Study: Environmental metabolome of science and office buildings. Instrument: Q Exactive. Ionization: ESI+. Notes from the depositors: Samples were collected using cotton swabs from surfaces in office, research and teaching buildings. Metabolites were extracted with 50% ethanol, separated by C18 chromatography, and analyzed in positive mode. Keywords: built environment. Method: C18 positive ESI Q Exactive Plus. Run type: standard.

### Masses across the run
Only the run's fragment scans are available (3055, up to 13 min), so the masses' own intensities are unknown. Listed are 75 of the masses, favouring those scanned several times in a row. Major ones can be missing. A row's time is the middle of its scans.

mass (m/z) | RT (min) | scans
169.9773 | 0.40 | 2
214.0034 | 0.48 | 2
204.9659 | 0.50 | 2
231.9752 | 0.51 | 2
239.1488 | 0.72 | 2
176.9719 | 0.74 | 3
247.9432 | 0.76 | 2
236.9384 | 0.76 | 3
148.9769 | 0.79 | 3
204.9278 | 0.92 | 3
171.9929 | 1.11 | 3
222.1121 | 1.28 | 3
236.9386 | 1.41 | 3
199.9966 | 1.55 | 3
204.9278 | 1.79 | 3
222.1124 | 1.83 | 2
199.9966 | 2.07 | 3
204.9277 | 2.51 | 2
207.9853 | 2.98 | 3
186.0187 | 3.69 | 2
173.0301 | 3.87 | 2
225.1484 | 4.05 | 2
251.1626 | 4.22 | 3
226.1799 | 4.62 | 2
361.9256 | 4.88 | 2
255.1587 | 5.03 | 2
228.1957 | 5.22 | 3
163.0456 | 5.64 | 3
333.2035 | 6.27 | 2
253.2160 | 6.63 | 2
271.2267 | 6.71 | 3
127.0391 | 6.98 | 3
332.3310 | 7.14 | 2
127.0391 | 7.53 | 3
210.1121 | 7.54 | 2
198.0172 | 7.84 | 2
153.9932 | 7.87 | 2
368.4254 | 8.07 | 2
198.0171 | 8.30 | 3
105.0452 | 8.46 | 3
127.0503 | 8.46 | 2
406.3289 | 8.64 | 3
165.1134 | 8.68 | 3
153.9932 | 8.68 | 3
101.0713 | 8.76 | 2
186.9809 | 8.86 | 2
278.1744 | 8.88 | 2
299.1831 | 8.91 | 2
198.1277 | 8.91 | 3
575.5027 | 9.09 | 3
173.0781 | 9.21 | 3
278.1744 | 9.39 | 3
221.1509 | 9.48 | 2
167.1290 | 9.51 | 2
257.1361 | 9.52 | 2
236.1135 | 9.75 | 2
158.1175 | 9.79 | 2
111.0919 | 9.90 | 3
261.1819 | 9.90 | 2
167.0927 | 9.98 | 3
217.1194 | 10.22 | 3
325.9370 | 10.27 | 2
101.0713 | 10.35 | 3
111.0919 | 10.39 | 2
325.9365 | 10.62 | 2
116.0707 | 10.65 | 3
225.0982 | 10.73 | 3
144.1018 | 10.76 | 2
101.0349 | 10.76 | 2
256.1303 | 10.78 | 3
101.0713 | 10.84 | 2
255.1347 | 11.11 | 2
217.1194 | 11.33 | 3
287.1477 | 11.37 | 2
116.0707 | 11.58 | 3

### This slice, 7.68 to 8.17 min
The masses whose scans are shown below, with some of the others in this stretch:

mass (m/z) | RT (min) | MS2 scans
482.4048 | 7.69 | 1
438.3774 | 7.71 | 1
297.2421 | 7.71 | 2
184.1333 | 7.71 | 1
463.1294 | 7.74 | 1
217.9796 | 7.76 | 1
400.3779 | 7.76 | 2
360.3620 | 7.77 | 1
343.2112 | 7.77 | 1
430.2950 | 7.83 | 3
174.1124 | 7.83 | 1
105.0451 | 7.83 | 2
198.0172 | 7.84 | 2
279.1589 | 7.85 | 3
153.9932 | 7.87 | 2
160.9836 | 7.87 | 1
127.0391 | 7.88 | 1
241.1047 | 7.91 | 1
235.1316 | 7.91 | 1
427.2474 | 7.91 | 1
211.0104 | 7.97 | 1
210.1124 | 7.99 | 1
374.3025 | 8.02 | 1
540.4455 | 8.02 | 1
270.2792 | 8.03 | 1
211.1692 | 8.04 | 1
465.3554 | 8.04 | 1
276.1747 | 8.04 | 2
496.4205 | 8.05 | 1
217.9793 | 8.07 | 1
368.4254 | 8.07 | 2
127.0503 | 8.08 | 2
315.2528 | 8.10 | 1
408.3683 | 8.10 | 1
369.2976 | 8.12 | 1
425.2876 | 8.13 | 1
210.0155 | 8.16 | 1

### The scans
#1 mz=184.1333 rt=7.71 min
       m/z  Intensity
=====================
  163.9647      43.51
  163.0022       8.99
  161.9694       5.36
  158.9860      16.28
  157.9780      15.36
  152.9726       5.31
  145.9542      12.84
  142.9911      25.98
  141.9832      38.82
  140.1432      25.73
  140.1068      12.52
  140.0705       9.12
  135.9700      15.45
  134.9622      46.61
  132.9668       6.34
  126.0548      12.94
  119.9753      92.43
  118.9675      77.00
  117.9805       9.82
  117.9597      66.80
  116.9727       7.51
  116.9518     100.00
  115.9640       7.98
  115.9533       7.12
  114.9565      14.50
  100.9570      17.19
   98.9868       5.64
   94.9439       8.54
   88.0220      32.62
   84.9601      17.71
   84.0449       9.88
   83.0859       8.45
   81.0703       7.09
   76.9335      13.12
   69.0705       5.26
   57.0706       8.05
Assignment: Ion formula probably C10H18NO2+. This spectrum alone may not be enough to confirm it. Some main peaks are unassigned, so the spectrum may be mixed.

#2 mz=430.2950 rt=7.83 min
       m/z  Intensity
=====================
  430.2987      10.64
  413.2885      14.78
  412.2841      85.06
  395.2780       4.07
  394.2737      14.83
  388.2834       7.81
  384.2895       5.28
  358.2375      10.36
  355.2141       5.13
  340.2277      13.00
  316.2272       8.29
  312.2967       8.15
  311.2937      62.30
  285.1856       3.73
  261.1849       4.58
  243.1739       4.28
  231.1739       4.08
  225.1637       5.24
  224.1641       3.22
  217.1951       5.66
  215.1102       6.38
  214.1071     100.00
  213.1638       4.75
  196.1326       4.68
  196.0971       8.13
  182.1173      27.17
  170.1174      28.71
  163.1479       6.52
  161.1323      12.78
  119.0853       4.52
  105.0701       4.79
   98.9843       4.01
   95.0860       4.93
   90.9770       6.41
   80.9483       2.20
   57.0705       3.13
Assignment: Likely CCC(C)c1c(O)c(C(=O)C2C3C(C)CC(C)CC3C=CC2C2(C)OC2C)c(O)n1C (C26H39NO4, [M+H]+).
Structure candidates for C26H39NO4 [M+H]+, most likely first: CCC(C)c1c(O)c(C(=O)C2C3C(C)CC(C)CC3C=CC2C2(C)OC2C)c(O)n1C, p=73%; C=C(C(C)O)C1C=CC2CC(C)CC(C)C2C1C(O)=C1C(=O)C(C(C)CC)N(C)C1=O, p=8%; CC1=CC2CC(C)CC(C)C2C(C(=O)C2=C(O)C(C(C)C)N(C)C2=O)C1C1(C)OC1C, p=3%; something else, p=16%
Assigned peaks: 95.0860 C7H11+; 105.0701 C8H9+; 119.0853 C9H11+; 161.1323 C12H17+; 163.1479 C12H19+; 170.1174 C9H16NO2+ from *c1c(O)c(C(C)CC)n(C)c1O; 182.1173 C10H16NO2+; 196.0971 C10H14NO3+ from *C(=O)c1c(O)c(C(C)CC)n(C)c1O; 196.1326 C11H18NO2+; 213.1638 C16H21+; 214.1071 C10H16NO4+; 217.1951 C16H25+; 225.1637 C17H21+; 231.1739 C16H23O+; 243.1739 C17H23O+; 261.1849 C17H25O2+ from *C(=O)C1C2C(C)CC(C)CC2C=CC1C1(C)OC1C; 316.2272 C20H30NO2+; 340.2277 C22H30NO2+; 358.2375 C22H32NO3+ from *C1C=CC2CC(C)CC(C)C2C1C(=O)c1c(O)c(C(C)CC)n(C)c1O; 384.2895 C25H38NO2+; 394.2737 C26H36NO2+; 412.2841 C26H38NO3+; 430.2987 precursor

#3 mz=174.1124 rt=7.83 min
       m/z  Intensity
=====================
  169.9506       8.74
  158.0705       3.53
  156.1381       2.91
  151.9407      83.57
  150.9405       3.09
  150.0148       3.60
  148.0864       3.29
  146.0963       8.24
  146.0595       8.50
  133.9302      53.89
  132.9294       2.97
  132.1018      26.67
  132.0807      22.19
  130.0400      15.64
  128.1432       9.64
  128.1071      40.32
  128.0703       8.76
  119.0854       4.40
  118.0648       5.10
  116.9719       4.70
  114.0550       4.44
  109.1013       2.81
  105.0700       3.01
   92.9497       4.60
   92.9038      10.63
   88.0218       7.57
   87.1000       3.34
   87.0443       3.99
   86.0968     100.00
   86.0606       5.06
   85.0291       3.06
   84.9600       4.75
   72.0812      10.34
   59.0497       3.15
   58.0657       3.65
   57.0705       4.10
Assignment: Likely formula C8H15NO3 ([M+H]+, ion C8H16NO3+).

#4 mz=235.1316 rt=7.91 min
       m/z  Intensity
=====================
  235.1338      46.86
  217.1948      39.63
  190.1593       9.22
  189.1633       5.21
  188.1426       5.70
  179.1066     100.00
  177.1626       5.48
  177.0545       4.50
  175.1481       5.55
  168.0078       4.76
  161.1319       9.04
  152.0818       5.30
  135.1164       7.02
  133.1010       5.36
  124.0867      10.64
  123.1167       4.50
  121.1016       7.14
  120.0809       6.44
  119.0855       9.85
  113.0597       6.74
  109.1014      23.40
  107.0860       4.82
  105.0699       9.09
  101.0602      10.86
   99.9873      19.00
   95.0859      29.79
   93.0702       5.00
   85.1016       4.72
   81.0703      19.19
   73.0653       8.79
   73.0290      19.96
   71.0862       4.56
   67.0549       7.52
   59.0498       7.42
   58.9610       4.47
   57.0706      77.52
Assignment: Ion formula probably C14H19O3+.
Assigned peaks: 57.0706 C4H9+; 59.0498 C3H7O+; 67.0549 C5H7+; 71.0862 C5H11+; 73.0290 C3H5O2+; 73.0653 C4H9O+; 81.0703 C6H9+; 85.1016 C6H13+; 93.0702 C7H9+; 95.0859 C7H11+; 101.0602 C5H9O2+; 105.0699 C8H9+; 107.0860 C8H11+; 109.1014 C8H13+; 113.0597 C6H9O2+; 119.0855 C9H11+; 121.1016 C9H13+; 123.1167 C9H15+; 133.1010 C10H13+; 135.1164 C10H15+; 161.1319 C12H17+; 177.0545 C10H9O3+; 179.1066 C11H15O2+; 235.1338 precursor

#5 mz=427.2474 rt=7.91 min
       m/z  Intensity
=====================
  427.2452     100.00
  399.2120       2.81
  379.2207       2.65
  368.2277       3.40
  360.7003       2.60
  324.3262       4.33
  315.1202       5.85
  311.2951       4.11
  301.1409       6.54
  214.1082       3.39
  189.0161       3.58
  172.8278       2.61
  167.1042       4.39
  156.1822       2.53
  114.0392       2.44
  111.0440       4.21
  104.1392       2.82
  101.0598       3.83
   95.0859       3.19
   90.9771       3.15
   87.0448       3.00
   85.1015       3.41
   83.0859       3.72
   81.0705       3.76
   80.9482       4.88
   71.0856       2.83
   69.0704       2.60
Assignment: Likely formula C24H36O5 ([M+Na]+, ion C24H36NaO5+). A better scan would help confirm this.
Assigned peaks: 69.0704 C5H9+; 71.0856 C5H11+; 81.0705 C6H9+; 83.0859 C6H11+; 85.1015 C6H13+; 87.0448 C4H7O2+; 95.0859 C7H11+; 101.0598 C5H9O2+; 111.0440 C6H7O2+; 167.1042 C8H16NaO2+; 189.0161 C8H6NaO4+; 301.1409 C16H22NaO4+; 315.1202 C16H20NaO5+; 427.2452 precursor

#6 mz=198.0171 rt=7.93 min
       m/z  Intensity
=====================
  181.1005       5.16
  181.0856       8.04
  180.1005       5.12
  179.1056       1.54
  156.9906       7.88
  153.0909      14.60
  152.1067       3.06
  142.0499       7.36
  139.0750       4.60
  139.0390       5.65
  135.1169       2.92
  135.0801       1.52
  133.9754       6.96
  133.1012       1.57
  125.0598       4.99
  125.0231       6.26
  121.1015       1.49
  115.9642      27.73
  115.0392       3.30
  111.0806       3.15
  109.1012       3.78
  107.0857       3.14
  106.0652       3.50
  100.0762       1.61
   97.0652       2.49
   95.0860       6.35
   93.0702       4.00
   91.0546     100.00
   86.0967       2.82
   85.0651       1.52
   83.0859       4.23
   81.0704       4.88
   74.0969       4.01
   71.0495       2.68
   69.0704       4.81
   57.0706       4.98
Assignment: Formula: undetermined. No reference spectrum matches.

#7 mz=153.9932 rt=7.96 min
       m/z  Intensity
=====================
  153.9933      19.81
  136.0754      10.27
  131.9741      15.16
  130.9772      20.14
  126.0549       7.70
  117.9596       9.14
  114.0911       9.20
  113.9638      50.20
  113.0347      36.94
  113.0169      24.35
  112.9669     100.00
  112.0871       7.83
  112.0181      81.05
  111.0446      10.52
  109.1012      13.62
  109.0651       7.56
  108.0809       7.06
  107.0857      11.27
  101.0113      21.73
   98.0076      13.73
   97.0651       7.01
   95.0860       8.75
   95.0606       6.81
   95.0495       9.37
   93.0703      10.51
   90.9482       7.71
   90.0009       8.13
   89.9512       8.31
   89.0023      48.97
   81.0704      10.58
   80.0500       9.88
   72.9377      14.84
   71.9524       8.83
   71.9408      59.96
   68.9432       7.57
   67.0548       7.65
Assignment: Formula: undetermined. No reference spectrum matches.

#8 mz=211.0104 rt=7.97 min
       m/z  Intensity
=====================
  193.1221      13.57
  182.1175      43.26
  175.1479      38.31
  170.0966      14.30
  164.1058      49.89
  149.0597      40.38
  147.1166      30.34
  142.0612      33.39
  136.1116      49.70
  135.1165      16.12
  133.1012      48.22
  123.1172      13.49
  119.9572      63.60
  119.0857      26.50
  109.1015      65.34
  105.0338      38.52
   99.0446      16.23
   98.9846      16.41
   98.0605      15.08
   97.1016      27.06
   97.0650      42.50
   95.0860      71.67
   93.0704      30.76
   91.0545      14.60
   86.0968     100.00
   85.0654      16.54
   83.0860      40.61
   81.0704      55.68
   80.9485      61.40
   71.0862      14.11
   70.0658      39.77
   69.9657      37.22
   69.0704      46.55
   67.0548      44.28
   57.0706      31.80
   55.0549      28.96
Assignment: Formula: undetermined. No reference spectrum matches.

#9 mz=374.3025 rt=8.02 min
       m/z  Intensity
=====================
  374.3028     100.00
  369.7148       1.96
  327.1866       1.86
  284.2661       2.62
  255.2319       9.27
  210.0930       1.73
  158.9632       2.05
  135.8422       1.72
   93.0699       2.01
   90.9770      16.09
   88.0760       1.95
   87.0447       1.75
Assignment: Composition C22H41NNaO2+; not identified further. This ion alone may not settle the call.

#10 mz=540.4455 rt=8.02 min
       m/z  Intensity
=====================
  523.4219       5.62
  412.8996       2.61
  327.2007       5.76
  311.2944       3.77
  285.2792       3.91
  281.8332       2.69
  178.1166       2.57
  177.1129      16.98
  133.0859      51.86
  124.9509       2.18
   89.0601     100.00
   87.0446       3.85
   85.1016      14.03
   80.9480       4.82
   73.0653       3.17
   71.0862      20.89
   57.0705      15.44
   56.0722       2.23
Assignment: Tentatively CCCCCCCCCCCCCCOCCOCCOCCOCCOCCOCCOCCO or a related isomer (C28H58O8, [M+NH4]+). Likely class: Organooxygen compounds.
Assigned peaks: 57.0705 C4H9+; 71.0862 C5H11+; 85.1016 C6H13+; 327.2007 C14H31O8+; 523.4219 C28H59O8+

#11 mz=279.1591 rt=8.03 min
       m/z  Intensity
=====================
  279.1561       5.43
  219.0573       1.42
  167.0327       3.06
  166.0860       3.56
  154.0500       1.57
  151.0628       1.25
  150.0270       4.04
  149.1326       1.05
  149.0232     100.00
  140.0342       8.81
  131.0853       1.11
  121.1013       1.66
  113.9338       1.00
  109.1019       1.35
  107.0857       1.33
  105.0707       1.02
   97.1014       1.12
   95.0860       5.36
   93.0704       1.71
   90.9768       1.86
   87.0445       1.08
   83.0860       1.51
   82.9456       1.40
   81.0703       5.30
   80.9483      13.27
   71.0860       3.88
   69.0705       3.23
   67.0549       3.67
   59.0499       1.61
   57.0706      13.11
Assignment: Tentatively Dibutyl phthalate, CCCCOC(=O)c1ccccc1C(=O)OCCCC or a related isomer (C16H22O4, [M+H]+). Likely class: Benzene and substituted derivatives.
Assigned peaks: 57.0706 C4H9+; 81.0703 C6H9+; 95.0860 C7H11+; 149.0232 C8H5O3+

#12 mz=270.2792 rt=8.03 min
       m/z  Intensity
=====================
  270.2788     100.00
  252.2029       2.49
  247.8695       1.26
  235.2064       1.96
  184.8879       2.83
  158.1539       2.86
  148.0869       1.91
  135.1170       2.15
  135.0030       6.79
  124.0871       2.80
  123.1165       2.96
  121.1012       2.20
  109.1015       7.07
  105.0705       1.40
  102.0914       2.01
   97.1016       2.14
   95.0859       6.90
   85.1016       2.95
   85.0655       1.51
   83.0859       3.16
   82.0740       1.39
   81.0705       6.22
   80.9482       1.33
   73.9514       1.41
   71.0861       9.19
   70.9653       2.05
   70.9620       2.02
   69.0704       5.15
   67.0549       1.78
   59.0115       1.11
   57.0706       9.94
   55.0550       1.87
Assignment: Likely formula C17H35NO ([M+H]+, ion C17H36NO+).
Assigned peaks: 55.0550 C4H7+; 57.0706 C4H9+; 67.0549 C5H7+; 69.0704 C5H9+; 71.0861 C5H11+; 81.0705 C6H9+; 83.0859 C6H11+; 85.0655 C5H9O+; 85.1016 C6H13+; 95.0859 C7H11+; 97.1016 C7H13+; 102.0914 C5H12NO+; 109.1015 C8H13+; 121.1012 C9H13+; 123.1165 C9H15+; 135.1170 C10H15+; 158.1539 C9H20NO+; 270.2788 precursor

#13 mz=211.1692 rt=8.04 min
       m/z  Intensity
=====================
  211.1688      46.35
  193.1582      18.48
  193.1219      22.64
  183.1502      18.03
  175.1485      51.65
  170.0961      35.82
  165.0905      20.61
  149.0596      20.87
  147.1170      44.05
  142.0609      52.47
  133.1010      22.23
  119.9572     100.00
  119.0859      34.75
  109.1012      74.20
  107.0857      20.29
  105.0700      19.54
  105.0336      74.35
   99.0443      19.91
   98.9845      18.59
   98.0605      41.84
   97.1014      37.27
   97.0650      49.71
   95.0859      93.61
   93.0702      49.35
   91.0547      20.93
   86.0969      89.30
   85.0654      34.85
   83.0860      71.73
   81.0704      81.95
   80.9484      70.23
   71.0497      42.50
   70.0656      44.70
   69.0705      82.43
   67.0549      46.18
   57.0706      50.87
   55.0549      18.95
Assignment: Mass differences fit H2O to 193.1582, 2 H2O to 175.1485. Small ions: 109.1012 C8H13+, 107.0857 C8H11+, 99.0443 C5H7O2+, 97.1014 C7H13+, 97.0650 C6H9O+, 95.0859 C7H11+, 93.0702 C7H9+, 85.0654 C5H9O+, 83.0860 C6H11+, 81.0704 C6H9+, 71.0497 C4H7O+, 69.0705 C5H9+, 67.0549 C5H7+, 57.0706 C4H9+, 55.0549 C4H7+. Formula: undetermined. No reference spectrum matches.

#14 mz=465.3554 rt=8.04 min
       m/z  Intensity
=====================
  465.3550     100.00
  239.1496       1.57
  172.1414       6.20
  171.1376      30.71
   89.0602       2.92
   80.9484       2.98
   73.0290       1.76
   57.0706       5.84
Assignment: Small ions: 89.0602 C4H9O2+, 73.0290 C3H5O2+, 57.0706 C4H9+. Formula: undetermined. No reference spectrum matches.

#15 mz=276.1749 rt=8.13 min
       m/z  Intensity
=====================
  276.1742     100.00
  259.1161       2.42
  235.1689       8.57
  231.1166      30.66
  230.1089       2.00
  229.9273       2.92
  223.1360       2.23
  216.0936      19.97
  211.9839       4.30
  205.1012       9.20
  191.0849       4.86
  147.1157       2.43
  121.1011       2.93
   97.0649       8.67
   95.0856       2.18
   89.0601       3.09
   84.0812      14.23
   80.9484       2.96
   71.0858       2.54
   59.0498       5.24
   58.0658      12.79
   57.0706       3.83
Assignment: Likely formula C20H21N ([M+H]+, ion C20H22N+).
Assigned peaks: 57.0706 C4H9+; 58.0658 C3H8N+; 71.0858 C5H11+; 84.0812 C5H10N+; 95.0856 C7H11+; 121.1011 C9H13+; 191.0849 C15H11+; 205.1012 C16H13+; 216.0936 C17H12+•; 231.1166 C18H15+; 276.1742 precursor

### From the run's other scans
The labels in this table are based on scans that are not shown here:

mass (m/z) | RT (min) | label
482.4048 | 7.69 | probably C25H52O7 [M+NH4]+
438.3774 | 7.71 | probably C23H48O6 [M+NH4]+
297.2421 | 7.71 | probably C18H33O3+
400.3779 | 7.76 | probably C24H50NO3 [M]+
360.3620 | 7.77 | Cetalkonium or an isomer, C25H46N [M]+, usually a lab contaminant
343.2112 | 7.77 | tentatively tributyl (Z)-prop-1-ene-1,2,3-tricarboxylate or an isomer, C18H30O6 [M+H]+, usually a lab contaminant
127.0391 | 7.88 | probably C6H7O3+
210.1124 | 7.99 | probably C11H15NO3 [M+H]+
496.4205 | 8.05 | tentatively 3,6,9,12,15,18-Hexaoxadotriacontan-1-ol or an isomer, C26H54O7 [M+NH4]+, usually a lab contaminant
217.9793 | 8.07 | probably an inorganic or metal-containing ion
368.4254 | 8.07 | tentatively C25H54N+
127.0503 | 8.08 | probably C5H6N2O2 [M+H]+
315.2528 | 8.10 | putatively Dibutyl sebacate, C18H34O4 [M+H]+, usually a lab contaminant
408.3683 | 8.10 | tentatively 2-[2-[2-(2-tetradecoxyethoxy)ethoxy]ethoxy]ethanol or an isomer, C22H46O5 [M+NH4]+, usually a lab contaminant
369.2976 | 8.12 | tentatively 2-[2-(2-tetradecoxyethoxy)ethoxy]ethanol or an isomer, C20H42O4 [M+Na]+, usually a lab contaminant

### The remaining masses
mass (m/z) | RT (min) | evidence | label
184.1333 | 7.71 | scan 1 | tentatively C10H18NO2+ (the spectrum may be mixed)
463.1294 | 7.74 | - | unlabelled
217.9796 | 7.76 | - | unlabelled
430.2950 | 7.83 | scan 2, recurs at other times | likely CCC(C)c1c(O)c(C(=O)C2C3C(C)CC(C)CC3C=CC2C2(C)OC2C)c(O)n1C, C26H39NO4 [M+H]+ (perhaps background, or a peak's tail)
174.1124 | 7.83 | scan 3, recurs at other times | probably C8H15NO3 [M+H]+ (perhaps background, or a peak's tail)
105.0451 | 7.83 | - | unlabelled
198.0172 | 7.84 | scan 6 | unlabelled
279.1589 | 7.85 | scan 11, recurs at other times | tentatively Dibutyl phthalate or an isomer, C16H22O4 [M+H]+, usually a lab contaminant (perhaps background, or a peak's tail)
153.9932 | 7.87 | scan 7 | unlabelled
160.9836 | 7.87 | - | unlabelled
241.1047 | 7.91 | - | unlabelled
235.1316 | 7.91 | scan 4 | tentatively C14H19O3+
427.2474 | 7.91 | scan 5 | probably C24H36O5 [M+Na]+
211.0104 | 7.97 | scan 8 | unlabelled
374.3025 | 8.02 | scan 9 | probably C22H41NNaO2+
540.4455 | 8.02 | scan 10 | tentatively CCCCCCCCCCCCCCOCCOCCOCCOCCOCCOCCOCCO or an isomer, C28H58O8 [M+NH4]+, usually a lab contaminant
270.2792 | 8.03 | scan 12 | probably C17H35NO [M+H]+
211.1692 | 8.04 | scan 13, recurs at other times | unlabelled (perhaps background, or a peak's tail)
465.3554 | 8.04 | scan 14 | unlabelled
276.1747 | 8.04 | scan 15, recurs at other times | probably C20H21N [M+H]+ (perhaps background, or a peak's tail)
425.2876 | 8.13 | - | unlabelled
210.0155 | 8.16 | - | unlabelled